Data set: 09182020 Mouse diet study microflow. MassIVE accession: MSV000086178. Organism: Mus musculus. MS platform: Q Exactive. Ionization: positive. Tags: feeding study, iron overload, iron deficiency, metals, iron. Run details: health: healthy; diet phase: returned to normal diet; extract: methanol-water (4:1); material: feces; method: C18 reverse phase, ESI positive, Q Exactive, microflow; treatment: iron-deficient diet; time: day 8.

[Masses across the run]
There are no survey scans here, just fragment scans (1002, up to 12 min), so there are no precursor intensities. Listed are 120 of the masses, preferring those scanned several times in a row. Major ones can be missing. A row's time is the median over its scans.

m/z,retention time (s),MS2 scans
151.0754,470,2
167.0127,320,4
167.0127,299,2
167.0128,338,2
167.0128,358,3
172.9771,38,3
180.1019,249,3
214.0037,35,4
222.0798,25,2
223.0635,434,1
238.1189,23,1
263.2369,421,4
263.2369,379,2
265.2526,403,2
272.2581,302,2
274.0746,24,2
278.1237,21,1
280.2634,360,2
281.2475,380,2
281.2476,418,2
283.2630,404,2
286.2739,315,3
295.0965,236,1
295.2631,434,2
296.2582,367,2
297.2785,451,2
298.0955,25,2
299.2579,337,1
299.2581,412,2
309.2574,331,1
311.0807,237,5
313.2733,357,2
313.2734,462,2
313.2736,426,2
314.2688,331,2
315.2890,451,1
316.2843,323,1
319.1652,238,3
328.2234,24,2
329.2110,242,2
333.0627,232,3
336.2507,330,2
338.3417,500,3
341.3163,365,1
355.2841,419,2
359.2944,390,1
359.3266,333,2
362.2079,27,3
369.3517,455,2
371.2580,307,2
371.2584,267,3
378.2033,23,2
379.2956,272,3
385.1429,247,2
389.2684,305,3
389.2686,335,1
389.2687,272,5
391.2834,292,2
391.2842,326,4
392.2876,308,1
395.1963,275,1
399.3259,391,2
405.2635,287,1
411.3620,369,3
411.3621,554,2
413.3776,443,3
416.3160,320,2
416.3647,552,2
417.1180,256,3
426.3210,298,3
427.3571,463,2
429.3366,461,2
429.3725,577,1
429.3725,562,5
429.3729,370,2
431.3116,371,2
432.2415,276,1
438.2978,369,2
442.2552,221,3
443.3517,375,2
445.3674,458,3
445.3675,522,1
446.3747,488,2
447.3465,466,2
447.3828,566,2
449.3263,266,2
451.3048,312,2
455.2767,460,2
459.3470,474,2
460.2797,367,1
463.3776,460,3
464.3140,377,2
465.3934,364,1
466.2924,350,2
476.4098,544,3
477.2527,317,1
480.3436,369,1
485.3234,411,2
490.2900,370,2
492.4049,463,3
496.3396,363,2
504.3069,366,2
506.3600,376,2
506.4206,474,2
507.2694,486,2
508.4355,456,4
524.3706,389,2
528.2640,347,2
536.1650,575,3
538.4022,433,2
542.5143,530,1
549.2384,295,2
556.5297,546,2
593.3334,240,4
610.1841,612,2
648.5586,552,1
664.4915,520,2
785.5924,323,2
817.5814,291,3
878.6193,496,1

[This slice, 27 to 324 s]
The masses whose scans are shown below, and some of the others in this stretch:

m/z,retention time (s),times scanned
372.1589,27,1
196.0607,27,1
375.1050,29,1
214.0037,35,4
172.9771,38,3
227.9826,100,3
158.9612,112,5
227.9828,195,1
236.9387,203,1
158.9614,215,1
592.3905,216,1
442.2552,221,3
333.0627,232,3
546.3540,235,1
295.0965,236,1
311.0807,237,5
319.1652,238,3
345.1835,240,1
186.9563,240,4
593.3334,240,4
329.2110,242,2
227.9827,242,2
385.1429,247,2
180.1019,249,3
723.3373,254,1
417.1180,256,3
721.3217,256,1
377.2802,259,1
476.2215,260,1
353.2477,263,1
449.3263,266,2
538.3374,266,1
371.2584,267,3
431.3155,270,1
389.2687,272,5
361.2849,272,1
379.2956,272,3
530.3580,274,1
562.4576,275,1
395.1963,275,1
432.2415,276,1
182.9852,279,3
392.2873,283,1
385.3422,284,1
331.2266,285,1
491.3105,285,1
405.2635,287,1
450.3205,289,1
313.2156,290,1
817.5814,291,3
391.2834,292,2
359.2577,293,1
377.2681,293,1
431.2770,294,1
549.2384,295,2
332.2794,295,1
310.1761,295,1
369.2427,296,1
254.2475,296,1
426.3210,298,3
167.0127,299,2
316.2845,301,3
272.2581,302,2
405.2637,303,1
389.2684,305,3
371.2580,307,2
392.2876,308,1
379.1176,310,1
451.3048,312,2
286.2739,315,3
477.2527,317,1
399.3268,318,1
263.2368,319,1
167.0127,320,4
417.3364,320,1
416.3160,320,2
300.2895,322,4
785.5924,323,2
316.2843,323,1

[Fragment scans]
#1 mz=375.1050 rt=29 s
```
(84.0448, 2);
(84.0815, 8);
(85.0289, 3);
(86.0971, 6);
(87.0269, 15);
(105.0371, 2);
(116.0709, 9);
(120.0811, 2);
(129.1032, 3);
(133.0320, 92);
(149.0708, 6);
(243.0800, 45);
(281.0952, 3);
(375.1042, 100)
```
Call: By mass alone: 116.0709 C5H10NO2+, 86.0971 C5H12N+, 84.0815 C5H10N+. No formula scored well. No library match.

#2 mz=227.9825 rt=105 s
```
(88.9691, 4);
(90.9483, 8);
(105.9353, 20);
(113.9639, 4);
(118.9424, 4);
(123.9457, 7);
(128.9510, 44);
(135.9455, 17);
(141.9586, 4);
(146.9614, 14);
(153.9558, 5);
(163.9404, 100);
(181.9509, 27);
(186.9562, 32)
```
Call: Reads as inorganic or metal-containing ion. Estimated probability 0.80.

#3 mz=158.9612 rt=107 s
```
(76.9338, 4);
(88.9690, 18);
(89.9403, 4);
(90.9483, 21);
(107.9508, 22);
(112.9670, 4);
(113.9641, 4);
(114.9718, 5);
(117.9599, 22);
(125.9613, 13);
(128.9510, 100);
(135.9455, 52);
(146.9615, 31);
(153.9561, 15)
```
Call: Reads as inorganic or metal-containing ion. Estimated probability 0.80.

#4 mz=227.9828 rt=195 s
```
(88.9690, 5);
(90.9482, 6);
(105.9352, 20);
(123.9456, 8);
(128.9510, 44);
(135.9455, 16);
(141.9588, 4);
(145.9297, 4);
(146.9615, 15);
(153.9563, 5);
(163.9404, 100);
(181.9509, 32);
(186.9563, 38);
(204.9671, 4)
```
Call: Reads as inorganic or metal-containing ion. Estimated probability 0.80.

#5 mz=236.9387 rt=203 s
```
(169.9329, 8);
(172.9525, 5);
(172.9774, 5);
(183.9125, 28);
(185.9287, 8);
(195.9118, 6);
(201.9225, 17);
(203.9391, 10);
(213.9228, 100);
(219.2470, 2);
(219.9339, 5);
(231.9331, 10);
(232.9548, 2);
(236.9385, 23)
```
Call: Reads as inorganic or metal-containing ion. Estimated probability 0.80.

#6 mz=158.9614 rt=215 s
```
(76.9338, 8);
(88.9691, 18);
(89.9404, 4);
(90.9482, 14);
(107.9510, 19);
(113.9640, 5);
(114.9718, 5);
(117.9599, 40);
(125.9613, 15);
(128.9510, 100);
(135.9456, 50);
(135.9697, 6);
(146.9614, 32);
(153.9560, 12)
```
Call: Reads as salt cluster ion. Estimated probability 0.80.

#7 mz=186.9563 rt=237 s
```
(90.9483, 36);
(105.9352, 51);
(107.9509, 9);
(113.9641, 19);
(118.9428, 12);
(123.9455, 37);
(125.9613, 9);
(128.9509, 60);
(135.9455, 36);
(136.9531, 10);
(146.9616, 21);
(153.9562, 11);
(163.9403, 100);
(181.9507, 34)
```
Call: Reads as inorganic or metal-containing ion. Estimated probability 0.80.

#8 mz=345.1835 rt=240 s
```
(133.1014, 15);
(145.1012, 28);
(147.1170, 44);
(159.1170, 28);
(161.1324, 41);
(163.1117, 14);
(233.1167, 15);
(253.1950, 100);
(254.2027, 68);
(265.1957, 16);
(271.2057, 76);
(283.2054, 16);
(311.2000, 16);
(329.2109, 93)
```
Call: By mass alone: 163.1117 C11H15O+, 161.1324 C12H17+, 159.1170 C12H15+, 147.1170 C11H15+, 145.1012 C11H13+, 133.1014 C10H13+. No formula scored well. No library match.

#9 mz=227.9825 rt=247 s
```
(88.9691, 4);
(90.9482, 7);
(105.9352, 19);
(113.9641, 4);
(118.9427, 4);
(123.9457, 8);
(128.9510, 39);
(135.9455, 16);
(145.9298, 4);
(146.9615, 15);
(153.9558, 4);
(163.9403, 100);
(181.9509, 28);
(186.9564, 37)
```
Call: Reads as inorganic or metal-containing ion. Estimated probability 0.80.

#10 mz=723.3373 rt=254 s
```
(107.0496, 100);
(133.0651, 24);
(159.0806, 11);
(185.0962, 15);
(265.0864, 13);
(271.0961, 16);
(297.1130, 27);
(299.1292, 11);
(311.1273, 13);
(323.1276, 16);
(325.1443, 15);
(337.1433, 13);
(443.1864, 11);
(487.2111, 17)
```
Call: Formula candidates: C40H51O12+, score 0.73. If right, neutral C40H50O12, [M+H]+. Assuming C40H51O12+: assigned ions: 487.2111 C30H31O6+, 443.1864 C28H27O5+, 337.1433 C21H21O4+, 325.1443 C20H21O4+, 323.1276 C20H19O4+, 299.1292 C18H19O4+, 297.1130 C18H17O4+, 271.0961 C16H15O4+, 265.0864 C17H13O3+, 185.0962 C13H13O+, 159.0806 C11H11O+, 133.0651 C9H9O+, 107.0496 C7H7O+. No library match.

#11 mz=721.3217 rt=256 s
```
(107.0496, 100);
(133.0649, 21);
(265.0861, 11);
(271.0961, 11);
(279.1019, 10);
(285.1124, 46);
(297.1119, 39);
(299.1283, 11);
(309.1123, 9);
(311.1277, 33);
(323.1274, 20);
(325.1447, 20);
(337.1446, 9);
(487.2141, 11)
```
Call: Tentative composition C40H49O12+. Estimated probability 0.54.
Peak assignments:
487.2141 = C30H31O6+
337.1446 = C21H21O4+
325.1447 = C20H21O4+
323.1274 = C20H19O4+
311.1277 = C19H19O4+
309.1123 = C19H17O4+
299.1283 = C18H19O4+
297.1119 = C18H17O4+
285.1124 = C17H17O4+
279.1019 = C18H15O3+
271.0961 = C16H15O4+
265.0861 = C17H13O3+
133.0649 = C9H9O+
107.0496 = C7H7O+
Ranked candidates for C40H48O12 [M+H]+:
COc1cc(CC(CO)C(COCC2C(c3ccc(O)c(OC)c3)OC(c3ccc(O)c(OC)c3)C2CO)Cc2ccc(O)c(OC)c2)ccc1O (11%)
not listed (89%)

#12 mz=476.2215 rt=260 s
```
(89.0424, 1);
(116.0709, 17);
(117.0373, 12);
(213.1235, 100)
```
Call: Tentative composition C24H34N3O5S+. Estimated probability 0.84. Class: Polypeptides.
Peak assignments:
213.1235 = C10H17N2O3+
117.0373 = C5H9OS+
116.0709 = C5H10NO2+

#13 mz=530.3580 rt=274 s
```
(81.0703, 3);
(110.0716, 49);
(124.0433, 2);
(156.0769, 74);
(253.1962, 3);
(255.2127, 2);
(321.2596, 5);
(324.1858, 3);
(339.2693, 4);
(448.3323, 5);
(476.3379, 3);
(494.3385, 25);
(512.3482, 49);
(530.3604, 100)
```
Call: Likely His-DCA, CC(CCC(=O)NC(Cc1cnc[nH]1)C(=O)O)C1CCC2C3CCC4CC(O)CCC4(C)C3CC(O)C12C or a close isomer (C30H47N3O5, [M+H]+). Estimated probability 0.73. Class: Steroids and steroid derivatives.
Peak assignments:
530.3604 = C30H48N3O5+ (precursor)
512.3482 = C30H46N3O4+
494.3385 = C30H44N3O3+
448.3323 = C29H42N3O+
339.2693 = C24H35O+
321.2596 = C24H33+
253.1962 = C19H25+
156.0769 = C6H10N3O2+
110.0716 = C5H8N3+
81.0703 = C6H9+

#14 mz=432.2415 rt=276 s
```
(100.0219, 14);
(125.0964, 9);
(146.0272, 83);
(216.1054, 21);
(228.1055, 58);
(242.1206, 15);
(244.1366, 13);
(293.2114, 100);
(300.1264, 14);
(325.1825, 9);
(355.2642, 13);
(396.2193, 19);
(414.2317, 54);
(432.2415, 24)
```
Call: C21H38NO6S+; most likely C21H37NO6S as [M+H]+. No structure assigned. Estimated probability 0.89.
Peak assignments:
432.2415 = C21H38NO6S+ (precursor)
414.2317 = C21H36NO5S+
300.1264 = C14H22NO4S+
293.2114 = C18H29O3+
244.1366 = C12H22NO2S+
242.1206 = C12H20NO2S+
228.1055 = C11H18NO2S+
216.1054 = C10H18NO2S+
146.0272 = C5H8NO2S+
125.0964 = C8H13O+
100.0219 = C4H6NS+
Ranked candidates for C21H37NO6S [M+H]+:
CCCCCC(O)C(C=CC(=O)CCCCCCCC(=O)O)SCC(N)C(=O)O (in silico) (13%)
CCCCCC1OC1C(CC(=O)CCCCCCCC(=O)O)SCC(N)C(=O)O (in silico) (7%)
not listed (80%)

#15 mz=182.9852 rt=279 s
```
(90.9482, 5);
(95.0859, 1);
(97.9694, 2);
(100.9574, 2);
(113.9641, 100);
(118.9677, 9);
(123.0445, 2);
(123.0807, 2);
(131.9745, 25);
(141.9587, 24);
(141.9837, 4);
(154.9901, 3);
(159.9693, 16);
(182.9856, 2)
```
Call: Reads as inorganic or metal-containing ion. Estimated probability 0.80.

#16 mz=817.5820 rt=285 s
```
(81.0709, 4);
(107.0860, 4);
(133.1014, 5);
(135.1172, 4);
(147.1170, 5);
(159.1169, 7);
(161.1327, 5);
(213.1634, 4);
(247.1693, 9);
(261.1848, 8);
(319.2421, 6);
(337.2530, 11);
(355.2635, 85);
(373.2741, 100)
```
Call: Composition C48H81O10+; not identified further. Estimated probability 1.00. Class: Steroids and steroid derivatives.
Peak assignments:
373.2741 = C24H37O3+
355.2635 = C24H35O2+
337.2530 = C24H33O+
319.2421 = C24H31+
261.1848 = C17H25O2+
247.1693 = C16H23O2+
213.1634 = C16H21+
161.1327 = C12H17+
159.1169 = C12H15+
147.1170 = C11H15+
135.1172 = C10H15+
133.1014 = C10H13+
107.0860 = C8H11+
81.0709 = C6H9+

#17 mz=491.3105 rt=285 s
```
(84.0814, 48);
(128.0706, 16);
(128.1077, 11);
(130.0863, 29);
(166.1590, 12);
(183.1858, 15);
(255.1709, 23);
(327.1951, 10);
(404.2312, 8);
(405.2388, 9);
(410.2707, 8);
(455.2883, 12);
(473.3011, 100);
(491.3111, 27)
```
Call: Tentative composition C27H43N2O6+. Estimated probability 0.77.
Peak assignments:
491.3111 = C27H43N2O6+ (precursor)
473.3011 = C27H41N2O5+
410.2707 = C26H36NO3+
405.2388 = C22H33N2O5+
327.1951 = C21H27O3+
255.1709 = C13H23N2O3+
183.1858 = C11H23N2+
166.1590 = C11H20N+
130.0863 = C6H12NO2+
128.1077 = C7H14NO+
128.0706 = C6H10NO2+
84.0814 = C5H10N+

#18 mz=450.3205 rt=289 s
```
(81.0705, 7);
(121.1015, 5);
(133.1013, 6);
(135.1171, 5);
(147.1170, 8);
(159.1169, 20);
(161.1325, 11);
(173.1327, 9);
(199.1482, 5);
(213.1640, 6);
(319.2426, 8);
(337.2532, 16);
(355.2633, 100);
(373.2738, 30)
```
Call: C26H44NO5+; most likely C26H40O5 as [M+NH4]+. No structure assigned. Estimated probability 0.84. Class: Steroids and steroid derivatives.
Peak assignments:
373.2738 = C24H37O3+
355.2633 = C24H35O2+
337.2532 = C24H33O+
319.2426 = C24H31+
213.1640 = C16H21+
199.1482 = C15H19+
173.1327 = C13H17+
161.1325 = C12H17+
159.1169 = C12H15+
147.1170 = C11H15+
135.1171 = C10H15+
133.1013 = C10H13+
81.0705 = C6H9+
Ranked candidates for C26H40O5 [M+NH4]+:
CC(=O)OC1CCC2(C)C(CC(=O)C3C2CCC2(C)C(C(C)CCC(=O)O)CCC32)C1 (10%)
CC(=O)OC1CCC2(C)C(C1)C(=O)CC1C2CCC2(C)C(C(C)CCC(=O)O)CCC12 (in silico) (4%)
not listed (86%)

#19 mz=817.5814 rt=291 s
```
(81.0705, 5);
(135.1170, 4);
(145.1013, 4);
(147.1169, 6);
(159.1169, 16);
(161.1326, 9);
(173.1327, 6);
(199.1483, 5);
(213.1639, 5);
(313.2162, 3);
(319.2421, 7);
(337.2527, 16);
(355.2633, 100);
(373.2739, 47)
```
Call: Composition C48H81O10+; not identified further. Estimated probability 1.00. Class: Steroids and steroid derivatives.
Peak assignments:
373.2739 = C24H37O3+
355.2633 = C24H35O2+
337.2527 = C24H33O+
319.2421 = C24H31+
213.1639 = C16H21+
199.1483 = C15H19+
173.1327 = C13H17+
161.1326 = C12H17+
159.1169 = C12H15+
147.1169 = C11H15+
145.1013 = C11H13+
135.1170 = C10H15+
81.0705 = C6H9+

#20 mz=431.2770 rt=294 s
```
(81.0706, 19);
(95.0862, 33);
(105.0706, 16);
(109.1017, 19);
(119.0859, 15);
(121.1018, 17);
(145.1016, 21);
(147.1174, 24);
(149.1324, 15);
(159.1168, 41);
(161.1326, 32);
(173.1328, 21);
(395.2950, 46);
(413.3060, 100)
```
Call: C24H40NaO5+; most likely C24H40O5 as [M+Na]+. No structure assigned. Estimated probability 0.85. Class: Steroids and steroid derivatives.
Peak assignments:
173.1328 = C13H17+
161.1326 = C12H17+
159.1168 = C12H15+
149.1324 = C11H17+
147.1174 = C11H15+
145.1016 = C11H13+
119.0859 = C9H11+
109.1017 = C8H13+
105.0706 = C8H9+
95.0862 = C7H11+
81.0706 = C6H9+
Ranked candidates for C24H40O5 [M+Na]+:
cholic acid, CC(CCC(=O)O)C1CCC2C3C(O)CC4CC(O)CCC4(C)C3CC(O)C12C (23%)
CC(C(=O)OCCO)C1CCC2C3C(O)CC4CC(O)CCC4(C)C3CCC12C (5%)
3alpha,11beta,12beta-Trihydroxy-5beta-cholan-24-oic Acid, CC(CCC(=O)O)C1CCC2C3CCC4CC(O)CCC4(C)C3C(O)C(O)C12C (4%)
6a,12a-Dihydroxylithocholic acid, CC(CCC(=O)O)C1CCC2C3CC(O)C4CC(O)CCC4(C)C3CC(O)C12C (4%)
1,3,12-Trihydroxycholan-24-oic acid, CC(CCC(=O)O)C1CCC2C3CCC4CC(O)CC(O)C4(C)C3CC(O)C12C (3%)
not listed (61%)

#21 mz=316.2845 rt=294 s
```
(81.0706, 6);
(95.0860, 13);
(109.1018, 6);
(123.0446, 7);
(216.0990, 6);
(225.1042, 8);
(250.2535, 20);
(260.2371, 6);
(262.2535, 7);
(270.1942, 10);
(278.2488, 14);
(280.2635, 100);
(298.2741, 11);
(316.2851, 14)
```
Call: C18H38NO3+; most likely C18H37NO3 as [M+H]+. No structure assigned. Estimated probability 0.84.
Peak assignments:
316.2851 = C18H38NO3+ (precursor)
298.2741 = C18H36NO2+
280.2635 = C18H34NO+
262.2535 = C18H32N+
250.2535 = C17H32N+
109.1018 = C8H13+
95.0860 = C7H11+
81.0706 = C6H9+

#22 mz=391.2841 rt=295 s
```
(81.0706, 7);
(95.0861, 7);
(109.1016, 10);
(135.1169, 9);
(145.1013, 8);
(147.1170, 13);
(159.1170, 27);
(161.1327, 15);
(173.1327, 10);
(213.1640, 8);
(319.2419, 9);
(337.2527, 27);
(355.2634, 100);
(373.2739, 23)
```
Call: Composition C24H39O4+; not identified further. Estimated probability 1.00. Class: Steroids and steroid derivatives.
Peak assignments:
373.2739 = C24H37O3+
355.2634 = C24H35O2+
337.2527 = C24H33O+
319.2419 = C24H31+
213.1640 = C16H21+
173.1327 = C13H17+
161.1327 = C12H17+
159.1170 = C12H15+
147.1170 = C11H15+
145.1013 = C11H13+
135.1169 = C10H15+
109.1016 = C8H13+
95.0861 = C7H11+
81.0706 = C6H9+

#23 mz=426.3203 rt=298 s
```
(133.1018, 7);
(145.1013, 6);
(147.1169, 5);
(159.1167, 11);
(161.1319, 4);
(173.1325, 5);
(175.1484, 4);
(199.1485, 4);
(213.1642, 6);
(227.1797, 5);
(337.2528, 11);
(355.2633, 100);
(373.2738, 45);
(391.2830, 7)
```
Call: Elutes with scan 20, and the two masses fit one molecule, C24H40O5, as [M+Na]+ there and [M+NH4]+ here. Putatively cholic acid (C24H40O5, [M+NH4]+): CC(CCC(=O)O)C1CCC2C3C(O)CC4CC(O)CCC4(C)C3CC(O)C12C. Class: Lipids and lipid-like molecules > Steroids and steroid derivatives.
Peak assignments:
373.2738 = C24H37O3+
355.2633 = C24H35O2+
337.2528 = C24H33O+
227.1797 = C17H23+
213.1642 = C16H21+
199.1485 = C15H19+
175.1484 = C13H19+
173.1325 = C13H17+
161.1319 = C12H17+
159.1167 = C12H15+
147.1169 = C11H15+
145.1013 = C11H13+
133.1018 = C10H13+

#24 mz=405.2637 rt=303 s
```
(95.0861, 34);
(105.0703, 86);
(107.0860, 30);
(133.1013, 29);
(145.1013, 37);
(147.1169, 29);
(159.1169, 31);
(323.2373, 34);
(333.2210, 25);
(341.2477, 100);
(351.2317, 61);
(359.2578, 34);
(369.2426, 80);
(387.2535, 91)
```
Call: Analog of 12-Ketolithocholic acid (CC(CCC(=O)O)C1CCC2C3CCC4CC(O)CCC4(C)C3CC(=O)C12C); mass difference +13.9793, +O -H2. Formula C24H36O5, [M+H]+. The link is tentative.
Peak assignments:
387.2535 = C24H35O4+
369.2426 = C24H33O3+
351.2317 = C24H31O2+
341.2477 = C23H33O2+
333.2210 = C24H29O+
323.2373 = C23H31O+
159.1169 = C12H15+
147.1169 = C11H15+
145.1013 = C11H13+
133.1013 = C10H13+
107.0860 = C8H11+
105.0703 = C8H9+
95.0861 = C7H11+

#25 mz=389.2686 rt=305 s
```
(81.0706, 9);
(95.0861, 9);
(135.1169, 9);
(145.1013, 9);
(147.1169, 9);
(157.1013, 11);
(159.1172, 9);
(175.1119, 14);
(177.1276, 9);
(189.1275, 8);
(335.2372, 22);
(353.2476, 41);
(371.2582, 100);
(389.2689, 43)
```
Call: Composition C24H37O4+; not identified further. Estimated probability 1.00. Class: Steroids and steroid derivatives.
Peak assignments:
389.2689 = C24H37O4+ (precursor)
371.2582 = C24H35O3+
353.2476 = C24H33O2+
335.2372 = C24H31O+
189.1275 = C13H17O+
177.1276 = C12H17O+
175.1119 = C12H15O+
159.1172 = C12H15+
157.1013 = C12H13+
147.1169 = C11H15+
145.1013 = C11H13+
135.1169 = C10H15+
95.0861 = C7H11+
81.0706 = C6H9+

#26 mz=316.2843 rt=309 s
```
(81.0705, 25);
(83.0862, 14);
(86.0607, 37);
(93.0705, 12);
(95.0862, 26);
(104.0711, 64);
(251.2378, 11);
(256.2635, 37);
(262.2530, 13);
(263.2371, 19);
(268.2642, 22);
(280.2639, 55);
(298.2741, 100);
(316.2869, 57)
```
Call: Composition C18H38NO3+; not identified further. Estimated probability 0.99.
Peak assignments:
316.2869 = C18H38NO3+ (precursor)
298.2741 = C18H36NO2+
280.2639 = C18H34NO+
268.2642 = C17H34NO+
263.2371 = C18H31O+
262.2530 = C18H32N+
256.2635 = C16H34NO+
251.2378 = C17H31O+
104.0711 = C4H10NO2+
95.0862 = C7H11+
93.0705 = C7H9+
86.0607 = C4H8NO+
83.0862 = C6H11+
81.0705 = C6H9+

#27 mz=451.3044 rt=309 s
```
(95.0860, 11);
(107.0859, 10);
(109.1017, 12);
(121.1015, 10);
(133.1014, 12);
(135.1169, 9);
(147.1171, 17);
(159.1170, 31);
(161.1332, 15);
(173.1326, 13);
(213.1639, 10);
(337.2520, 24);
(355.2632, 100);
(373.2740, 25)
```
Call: C26H43O6+; most likely C26H42O6 as [M+H]+. No structure assigned. Estimated probability 0.96. Class: Steroids and steroid derivatives.
Peak assignments:
373.2740 = C24H37O3+
355.2632 = C24H35O2+
213.1639 = C16H21+
173.1326 = C13H17+
161.1332 = C12H17+
159.1170 = C12H15+
147.1171 = C11H15+
135.1169 = C10H15+
133.1014 = C10H13+
109.1017 = C8H13+
107.0859 = C8H11+
95.0860 = C7H11+

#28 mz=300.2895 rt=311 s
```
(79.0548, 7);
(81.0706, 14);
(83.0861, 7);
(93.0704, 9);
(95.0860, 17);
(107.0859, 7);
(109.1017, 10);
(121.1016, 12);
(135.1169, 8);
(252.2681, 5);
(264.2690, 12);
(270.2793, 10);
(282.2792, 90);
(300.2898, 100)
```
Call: Composition C18H38NO2+; not identified further. Estimated probability 1.00.
Peak assignments:
300.2898 = C18H38NO2+ (precursor)
282.2792 = C18H36NO+
270.2793 = C17H36NO+
264.2690 = C18H34N+
135.1169 = C10H15+
109.1017 = C8H13+
107.0859 = C8H11+
95.0860 = C7H11+
93.0704 = C7H9+
83.0861 = C6H11+
81.0706 = C6H9+
79.0548 = C6H7+

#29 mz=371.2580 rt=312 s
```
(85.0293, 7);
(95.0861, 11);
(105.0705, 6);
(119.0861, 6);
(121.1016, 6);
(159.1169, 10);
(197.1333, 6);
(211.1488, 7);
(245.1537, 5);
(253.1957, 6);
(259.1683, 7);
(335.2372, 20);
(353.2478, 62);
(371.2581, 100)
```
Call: Composition C24H35O3+; not identified further. Estimated probability 1.00. Class: Steroids and steroid derivatives.
Peak assignments:
371.2581 = C24H35O3+ (precursor)
353.2478 = C24H33O2+
335.2372 = C24H31O+
253.1957 = C19H25+
245.1537 = C16H21O2+
211.1488 = C16H19+
197.1333 = C15H17+
159.1169 = C12H15+
119.0861 = C9H11+
105.0705 = C8H9+
95.0861 = C7H11+
85.0293 = C4H5O2+

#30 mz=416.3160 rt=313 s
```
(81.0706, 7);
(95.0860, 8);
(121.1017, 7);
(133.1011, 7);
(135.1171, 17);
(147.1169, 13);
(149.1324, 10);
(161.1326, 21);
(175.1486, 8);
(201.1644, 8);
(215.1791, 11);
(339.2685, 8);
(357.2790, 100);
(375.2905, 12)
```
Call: Composition C26H42NO3+; not identified further. Estimated probability 0.96. Class: Steroids and steroid derivatives.
Peak assignments:
375.2905 = C24H39O3+
357.2790 = C24H37O2+
339.2685 = C24H35O+
215.1791 = C16H23+
201.1644 = C15H21+
175.1486 = C13H19+
161.1326 = C12H17+
149.1324 = C11H17+
147.1169 = C11H15+
135.1171 = C10H15+
133.1011 = C10H13+
95.0860 = C7H11+
81.0706 = C6H9+

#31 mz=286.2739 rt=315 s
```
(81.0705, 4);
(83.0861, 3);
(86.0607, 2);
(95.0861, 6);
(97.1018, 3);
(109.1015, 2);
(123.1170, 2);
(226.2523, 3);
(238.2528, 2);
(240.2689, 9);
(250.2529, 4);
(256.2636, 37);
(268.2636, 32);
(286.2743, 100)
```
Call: Composition C17H36NO2+; not identified further. Estimated probability 1.00.
Peak assignments:
286.2743 = C17H36NO2+ (precursor)
268.2636 = C17H34NO+
256.2636 = C16H34NO+
250.2529 = C17H32N+
240.2689 = C16H34N+
238.2528 = C16H32N+
123.1170 = C9H15+
109.1015 = C8H13+
97.1018 = C7H13+
95.0861 = C7H11+
86.0607 = C4H8NO+
83.0861 = C6H11+
81.0705 = C6H9+

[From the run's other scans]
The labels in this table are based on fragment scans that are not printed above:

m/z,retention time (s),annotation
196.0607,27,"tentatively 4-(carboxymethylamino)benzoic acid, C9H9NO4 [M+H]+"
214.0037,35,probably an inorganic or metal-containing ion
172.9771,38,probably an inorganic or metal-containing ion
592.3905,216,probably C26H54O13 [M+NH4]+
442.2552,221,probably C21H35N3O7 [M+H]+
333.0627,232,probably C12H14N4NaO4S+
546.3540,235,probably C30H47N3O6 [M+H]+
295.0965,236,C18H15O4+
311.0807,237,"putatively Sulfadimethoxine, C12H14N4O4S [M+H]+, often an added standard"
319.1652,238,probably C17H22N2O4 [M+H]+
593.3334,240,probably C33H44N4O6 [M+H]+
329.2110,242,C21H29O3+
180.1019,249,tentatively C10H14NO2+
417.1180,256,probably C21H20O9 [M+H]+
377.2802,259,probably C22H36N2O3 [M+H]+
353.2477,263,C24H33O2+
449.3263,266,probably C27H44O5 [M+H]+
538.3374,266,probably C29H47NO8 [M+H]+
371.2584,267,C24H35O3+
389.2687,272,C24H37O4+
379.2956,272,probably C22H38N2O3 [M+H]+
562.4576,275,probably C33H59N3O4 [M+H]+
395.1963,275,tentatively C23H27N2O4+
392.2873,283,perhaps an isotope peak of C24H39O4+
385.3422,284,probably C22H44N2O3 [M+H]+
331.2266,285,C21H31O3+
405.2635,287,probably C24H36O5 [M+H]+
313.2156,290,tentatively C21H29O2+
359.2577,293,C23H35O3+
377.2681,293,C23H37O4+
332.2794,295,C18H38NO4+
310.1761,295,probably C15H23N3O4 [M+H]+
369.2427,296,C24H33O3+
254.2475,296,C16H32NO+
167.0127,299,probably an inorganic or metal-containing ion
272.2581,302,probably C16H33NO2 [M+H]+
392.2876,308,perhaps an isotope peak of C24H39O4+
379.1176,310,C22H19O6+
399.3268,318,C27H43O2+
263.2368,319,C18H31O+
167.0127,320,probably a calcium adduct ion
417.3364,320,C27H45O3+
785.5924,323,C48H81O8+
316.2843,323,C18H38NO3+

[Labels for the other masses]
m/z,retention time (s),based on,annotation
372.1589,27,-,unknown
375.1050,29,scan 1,unknown
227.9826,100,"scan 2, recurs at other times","probably an inorganic or metal-containing ion (perhaps background, or a peak's tail)"
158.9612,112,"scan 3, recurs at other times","probably an inorganic or metal-containing ion (perhaps background, or a peak's tail)"
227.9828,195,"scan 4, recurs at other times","probably an inorganic or metal-containing ion (perhaps background, or a peak's tail)"
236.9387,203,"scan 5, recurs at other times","probably an inorganic or metal-containing ion (perhaps background, or a peak's tail)"
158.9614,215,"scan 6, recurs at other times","probably a salt cluster ion (perhaps background, or a peak's tail)"
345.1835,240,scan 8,unknown
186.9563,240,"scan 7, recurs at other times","probably an inorganic or metal-containing ion (perhaps background, or a peak's tail)"
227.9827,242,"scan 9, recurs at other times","probably an inorganic or metal-containing ion (perhaps background, or a peak's tail)"
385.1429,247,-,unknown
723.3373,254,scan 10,unknown
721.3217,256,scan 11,tentatively C40H49O12+
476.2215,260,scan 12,tentatively C24H34N3O5S+
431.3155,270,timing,probably [M+H-H2O]+ of the molecule that gives 449.3263 (C27H44O5)
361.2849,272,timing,probably [M+H-H2O]+ of the molecule that gives 379.2956 (C22H38N2O3)
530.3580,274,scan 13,"likely His-DCA or an isomer, C30H47N3O5 [M+H]+"
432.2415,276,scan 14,probably C21H37NO6S [M+H]+
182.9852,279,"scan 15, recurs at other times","probably an inorganic or metal-containing ion (perhaps background, or a peak's tail)"
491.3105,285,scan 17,tentatively C27H43N2O6+
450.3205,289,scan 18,probably C26H40O5 [M+NH4]+
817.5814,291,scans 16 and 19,C48H81O10+
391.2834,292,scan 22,C24H39O4+
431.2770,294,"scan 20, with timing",probably [M+Na]+ of the molecule that gives 426.3210 (putatively cholic acid)
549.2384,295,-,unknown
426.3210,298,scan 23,"putatively cholic acid, C24H40O5 [M+NH4]+"
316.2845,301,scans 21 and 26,probably C18H37NO3 [M+H]+
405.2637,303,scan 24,probably C24H36O5 [M+H]+
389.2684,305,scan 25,C24H37O4+
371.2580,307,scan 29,C24H35O3+
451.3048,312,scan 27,probably C26H42O6 [M+H]+
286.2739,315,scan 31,C17H36NO2+
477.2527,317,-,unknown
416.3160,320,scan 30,C26H42NO3+
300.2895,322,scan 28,C18H38NO2+

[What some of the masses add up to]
- At 266 s, 2 masses probably come from one molecule, C27H44O5: 449.3263 [M+H]+ and 431.3155 [M+H-H2O]+.
- At 272 s, 2 masses probably come from one molecule, C22H38N2O3: 379.2956 [M+H]+ and 361.2849 [M+H-H2O]+.
- At 298 s, 2 masses probably come from one molecule, putatively cholic acid (C24H40O5): 426.3210 [M+NH4]+ and 431.2770 [M+Na]+.